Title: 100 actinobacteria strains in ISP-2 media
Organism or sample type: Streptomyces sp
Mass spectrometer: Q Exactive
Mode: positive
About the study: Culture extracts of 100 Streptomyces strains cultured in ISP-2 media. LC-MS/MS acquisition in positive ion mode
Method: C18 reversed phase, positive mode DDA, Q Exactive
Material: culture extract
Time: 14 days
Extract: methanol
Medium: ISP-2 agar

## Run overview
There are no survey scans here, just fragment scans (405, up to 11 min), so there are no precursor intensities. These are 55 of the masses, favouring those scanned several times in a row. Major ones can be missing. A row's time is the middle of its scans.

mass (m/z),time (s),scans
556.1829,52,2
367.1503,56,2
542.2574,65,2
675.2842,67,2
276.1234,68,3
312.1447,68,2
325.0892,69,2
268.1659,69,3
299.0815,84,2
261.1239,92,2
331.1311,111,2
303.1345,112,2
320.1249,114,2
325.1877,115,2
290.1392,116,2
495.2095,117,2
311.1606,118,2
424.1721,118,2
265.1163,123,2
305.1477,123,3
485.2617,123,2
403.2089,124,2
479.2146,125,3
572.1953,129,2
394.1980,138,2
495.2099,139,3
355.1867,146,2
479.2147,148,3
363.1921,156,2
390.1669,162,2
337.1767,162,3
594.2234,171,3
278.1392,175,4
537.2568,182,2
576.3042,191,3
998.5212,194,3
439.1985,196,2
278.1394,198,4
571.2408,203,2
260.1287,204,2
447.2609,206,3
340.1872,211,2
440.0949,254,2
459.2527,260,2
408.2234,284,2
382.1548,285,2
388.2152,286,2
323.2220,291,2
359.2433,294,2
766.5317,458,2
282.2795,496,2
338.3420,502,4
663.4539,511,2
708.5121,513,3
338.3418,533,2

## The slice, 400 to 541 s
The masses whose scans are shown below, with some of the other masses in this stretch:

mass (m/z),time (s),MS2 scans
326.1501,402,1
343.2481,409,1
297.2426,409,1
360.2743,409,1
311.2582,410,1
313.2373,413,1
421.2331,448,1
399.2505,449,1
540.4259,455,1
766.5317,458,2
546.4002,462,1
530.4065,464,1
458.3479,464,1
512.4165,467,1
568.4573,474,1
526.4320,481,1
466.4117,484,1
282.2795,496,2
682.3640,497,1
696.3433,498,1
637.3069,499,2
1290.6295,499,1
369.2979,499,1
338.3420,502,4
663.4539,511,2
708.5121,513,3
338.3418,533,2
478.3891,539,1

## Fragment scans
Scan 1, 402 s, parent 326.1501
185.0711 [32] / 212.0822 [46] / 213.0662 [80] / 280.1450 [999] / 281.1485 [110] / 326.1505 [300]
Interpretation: Likely formula C18H19N3O3 ([M+H]+, ion C18H20N3O3+). Estimated probability 0.97.
Annotated peaks:
- m/z 212.0822 C12H10N3O+
- m/z 213.0662 C12H9N2O2+
- m/z 280.1450 C17H18N3O+
- m/z 326.1505 C18H20N3O3+ precursor
Possible structures for C18H19N3O3 [M+H]+ (probability):
- 0.05 CCC(C)C(NC(=O)c1cc2c(cn1)[nH]c1ccccc12)C(=O)O
- 0.04 CC(C)CC(NC(=O)c1nccc2c1[nH]c1ccccc12)C(=O)O (in silico)
- 0.03 CC(C)CC(NC(=O)c1cc2c(cn1)[nH]c1ccccc12)C(=O)O
- 0.88 not listed

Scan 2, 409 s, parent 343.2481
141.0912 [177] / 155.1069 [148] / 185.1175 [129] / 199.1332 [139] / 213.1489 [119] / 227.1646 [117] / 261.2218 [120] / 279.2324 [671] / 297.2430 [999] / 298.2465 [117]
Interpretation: [M+H]+ of C19H34O5; a weak lead is 2,2,14,14-tetramethyl-8-oxopentadecanedioic acid, CC(C)(CCCCCC(=O)CCCCCC(C)(C)C(=O)O)C(=O)O or something close to it. Estimated probability 0.50.
Annotated peaks:
- m/z 141.0912 C8H13O2+
- m/z 155.1069 C9H15O2+
- m/z 185.1175 C10H17O3+
- m/z 199.1332 C11H19O3+
- m/z 213.1489 C12H21O3+
- m/z 227.1646 C13H23O3+
- m/z 261.2218 C18H29O+
- m/z 279.2324 C18H31O2+
- m/z 297.2430 C18H33O3+
Possible structures for C19H34O5 [M+H]+ (probability):
- 0.10 2,2,14,14-tetramethyl-8-oxopentadecanedioic acid, CC(C)(CCCCCC(=O)CCCCCC(C)(C)C(=O)O)C(=O)O
- 0.03 14-formyloxy-4,4,12,12-tetramethyl-8-oxotetradecanoic acid, CC(C)(CCCC(=O)CCCC(C)(C)CCC(=O)O)CCOC=O
- 0.87 not listed

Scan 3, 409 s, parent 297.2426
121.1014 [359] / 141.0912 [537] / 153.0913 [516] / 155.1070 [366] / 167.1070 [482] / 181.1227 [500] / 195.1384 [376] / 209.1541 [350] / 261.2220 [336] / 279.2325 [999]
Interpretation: The ion is C18H33O3+. May be an in-source fragment. Estimated probability 1.00.
Annotated peaks:
- m/z 121.1014 C9H13+
- m/z 141.0912 C8H13O2+
- m/z 153.0913 C9H13O2+
- m/z 155.1070 C9H15O2+
- m/z 167.1070 C10H15O2+
- m/z 181.1227 C11H17O2+
- m/z 195.1384 C12H19O2+
- m/z 209.1541 C13H21O2+
- m/z 261.2220 C18H29O+
- m/z 279.2325 C18H31O2+

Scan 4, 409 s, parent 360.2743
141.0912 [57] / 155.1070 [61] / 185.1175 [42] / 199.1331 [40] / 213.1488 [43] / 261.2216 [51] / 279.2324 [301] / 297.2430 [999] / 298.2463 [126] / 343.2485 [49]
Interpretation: Comes out with scan 2, and the two masses fit one molecule, C19H34O5, as [M+H]+ there and [M+NH4]+ here. The ion is then C19H38NO5+.
Annotated peaks:
- m/z 141.0912 C8H13O2+
- m/z 155.1070 C9H15O2+
- m/z 185.1175 C10H17O3+
- m/z 199.1331 C11H19O3+
- m/z 213.1488 C12H21O3+
- m/z 261.2216 C18H29O+
- m/z 279.2324 C18H31O2+
- m/z 297.2430 C18H33O3+
- m/z 343.2485 C19H35O5+

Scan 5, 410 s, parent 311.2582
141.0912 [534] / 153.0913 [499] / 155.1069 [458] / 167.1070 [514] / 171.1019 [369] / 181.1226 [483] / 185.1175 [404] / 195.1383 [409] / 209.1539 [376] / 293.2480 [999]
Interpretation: The ion is C19H35O3+. Estimated probability 0.99.
Annotated peaks:
- m/z 141.0912 C8H13O2+
- m/z 153.0913 C9H13O2+
- m/z 155.1069 C9H15O2+
- m/z 167.1070 C10H15O2+
- m/z 171.1019 C9H15O3+
- m/z 181.1226 C11H17O2+
- m/z 185.1175 C10H17O3+
- m/z 195.1383 C12H19O2+
- m/z 209.1539 C13H21O2+
- m/z 293.2480 C19H33O2+
Possible structures for C19H34O3 [M+H]+ (probability):
- 0.19 CCC(C)CC(C)CC(C)CC(C)C1=C(C)C(=O)C(C)(O)O1
- 0.03 CCC=CCCCCCCCCCCC1C(=O)OC(C)C1O (in silico)
- 0.78 not listed

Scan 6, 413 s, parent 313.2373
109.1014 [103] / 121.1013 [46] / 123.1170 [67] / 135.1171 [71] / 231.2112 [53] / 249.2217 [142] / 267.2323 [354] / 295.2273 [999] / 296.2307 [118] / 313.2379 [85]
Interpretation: Likely formula C18H32O4 ([M+H]+, ion C18H33O4+). Estimated probability 0.92.
Annotated peaks:
- m/z 109.1014 C8H13+
- m/z 121.1013 C9H13+
- m/z 123.1170 C9H15+
- m/z 135.1171 C10H15+
- m/z 231.2112 C17H27+
- m/z 249.2217 C17H29O+
- m/z 267.2323 C17H31O2+
- m/z 295.2273 C18H31O3+
- m/z 313.2379 C18H33O4+ precursor

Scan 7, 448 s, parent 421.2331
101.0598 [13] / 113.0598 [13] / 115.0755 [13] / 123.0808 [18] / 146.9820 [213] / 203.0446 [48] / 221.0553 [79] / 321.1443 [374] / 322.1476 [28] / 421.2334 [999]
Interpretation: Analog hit: a known compound | CCCCOCCOP(=O)(OCCOCCCC)OCCOCCC(C)O | [M+Na]+ | delta -15.9949 | -O. Formula C18H39O7P, [M+Na]+. Treat the relationship as a lead only.
Annotated peaks:
- m/z 123.0808 C8H11O+
- m/z 146.9820 C2H5NaO4P+
- m/z 203.0446 C6H13NaO4P+
- m/z 221.0553 C6H15NaO5P+
- m/z 321.1443 C12H27NaO6P+
- m/z 421.2334 C18H39NaO7P+ precursor

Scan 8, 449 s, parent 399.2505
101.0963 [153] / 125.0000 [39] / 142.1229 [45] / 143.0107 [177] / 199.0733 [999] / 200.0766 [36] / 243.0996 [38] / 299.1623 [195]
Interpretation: Appears at about the same time as scan 7, and together they fit one molecule, C18H39O7P, as [M+Na]+ there and [M+H]+ here. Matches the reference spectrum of Tri(butoxyethyl)phosphate. Formula C18H39O7P, ion [M+H]+, structure C(C)CCOCCOP(=O)(OCCOCCCC)OCCOCCCC.
Annotated peaks:
- m/z 125.0000 C2H6O4P+
- m/z 143.0107 C2H8O5P+
- m/z 199.0733 C6H16O5P+
- m/z 243.0996 C8H20O6P+
- m/z 299.1623 C12H28O6P+

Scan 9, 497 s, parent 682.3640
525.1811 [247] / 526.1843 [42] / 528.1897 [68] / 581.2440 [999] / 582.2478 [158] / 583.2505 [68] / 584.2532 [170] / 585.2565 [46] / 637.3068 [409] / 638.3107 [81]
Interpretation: C37H45FN9O3+ fits the precursor's mass; [M+H]+ of C37H44FN9O3. Structure not assigned.
Annotated peaks:
- m/z 525.1811 C27H22FN8O3+
- m/z 528.1897 C26H23FN9O3+
- m/z 581.2440 C31H30FN8O3+
- m/z 584.2532 C30H31FN9O3+
- m/z 637.3068 C35H38FN8O3+

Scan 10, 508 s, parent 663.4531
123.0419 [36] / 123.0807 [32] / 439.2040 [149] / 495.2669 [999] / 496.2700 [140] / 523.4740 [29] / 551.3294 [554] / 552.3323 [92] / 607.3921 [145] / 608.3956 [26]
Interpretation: Tris(2,4-di-tert-butylphenyl)phosphate, C42H63O4P, [M+H]+, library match (level 2). SMILES CC(C)(C)c1ccc(OP(=O)(Oc2ccc(C(C)(C)C)cc2C(C)(C)C)Oc2ccc(C(C)(C)C)cc2C(C)(C)C)c(C(C)(C)C)c1.
Annotated peaks:
- m/z 439.2040 C26H32O4P+
- m/z 495.2669 C30H40O4P+
- m/z 551.3294 C34H48O4P+
- m/z 607.3921 C38H56O4P+

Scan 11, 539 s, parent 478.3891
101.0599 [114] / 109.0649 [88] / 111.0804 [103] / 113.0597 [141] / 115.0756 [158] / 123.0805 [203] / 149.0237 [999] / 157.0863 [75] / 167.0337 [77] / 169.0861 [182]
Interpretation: The ion is C29H52NO4+. Estimated probability 0.98.
Annotated peaks:
- m/z 101.0599 C5H9O2+
- m/z 109.0649 C7H9O+
- m/z 111.0804 C7H11O+
- m/z 113.0597 C6H9O2+
- m/z 115.0756 C6H11O2+
- m/z 123.0805 C8H11O+
- m/z 149.0237 C8H5O3+
- m/z 157.0863 C8H13O3+
- m/z 167.0337 C8H7O4+
- m/z 169.0861 C9H13O3+

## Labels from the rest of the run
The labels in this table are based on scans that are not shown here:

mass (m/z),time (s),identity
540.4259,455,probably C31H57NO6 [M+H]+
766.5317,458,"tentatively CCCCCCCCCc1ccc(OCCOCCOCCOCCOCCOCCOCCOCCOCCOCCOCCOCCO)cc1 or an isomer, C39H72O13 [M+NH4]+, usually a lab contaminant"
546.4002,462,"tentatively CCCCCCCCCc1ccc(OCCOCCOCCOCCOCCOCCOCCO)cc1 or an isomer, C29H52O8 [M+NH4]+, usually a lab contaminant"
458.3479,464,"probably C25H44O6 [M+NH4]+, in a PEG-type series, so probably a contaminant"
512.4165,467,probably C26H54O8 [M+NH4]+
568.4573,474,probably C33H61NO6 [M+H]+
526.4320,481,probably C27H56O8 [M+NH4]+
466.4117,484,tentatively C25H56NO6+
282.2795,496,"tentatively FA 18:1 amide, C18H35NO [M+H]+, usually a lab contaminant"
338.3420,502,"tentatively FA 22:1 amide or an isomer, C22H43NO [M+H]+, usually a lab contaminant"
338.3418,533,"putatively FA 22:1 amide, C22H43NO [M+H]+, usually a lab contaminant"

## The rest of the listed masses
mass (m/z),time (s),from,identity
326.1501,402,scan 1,probably C18H19N3O3 [M+H]+
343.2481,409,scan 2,"tentatively 2,2,14,14-tetramethyl-8-oxopentadecanedioic acid or an isomer, C19H34O5 [M+H]+"
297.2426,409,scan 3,C18H33O3+
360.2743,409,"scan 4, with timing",probably [M+NH4]+ of the molecule that gives 343.2481 (C19H34O5)
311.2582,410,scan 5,C19H35O3+
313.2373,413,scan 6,probably C18H32O4 [M+H]+
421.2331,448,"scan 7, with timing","probably [M+Na]+ of the molecule that gives 399.2505 (putatively Tri(butoxyethyl)phosphate), usually a lab contaminant"
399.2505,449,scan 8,"putatively Tri(butoxyethyl)phosphate, C18H39O7P [M+H]+, usually a lab contaminant"
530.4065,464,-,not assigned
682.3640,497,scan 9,probably C37H44FN9O3 [M+H]+
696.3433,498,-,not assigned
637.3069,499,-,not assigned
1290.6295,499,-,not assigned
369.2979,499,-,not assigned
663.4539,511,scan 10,"putatively Tris(2,4-di-tert-butylphenyl)phosphate, C42H63O4P [M+H]+, usually a lab contaminant"
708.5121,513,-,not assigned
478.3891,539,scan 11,C29H52NO4+

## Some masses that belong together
- At 409 s, 2 masses probably come from one molecule, tentatively 2,2,14,14-tetramethyl-8-oxopentadecanedioic acid or an isomer (C19H34O5): 343.2481 [M+H]+ and 360.2743 [M+NH4]+.
- At 449 s, 2 masses probably come from one molecule, putatively Tri(butoxyethyl)phosphate (C18H39O7P), usually a lab contaminant: 399.2505 [M+H]+ and 421.2331 [M+Na]+.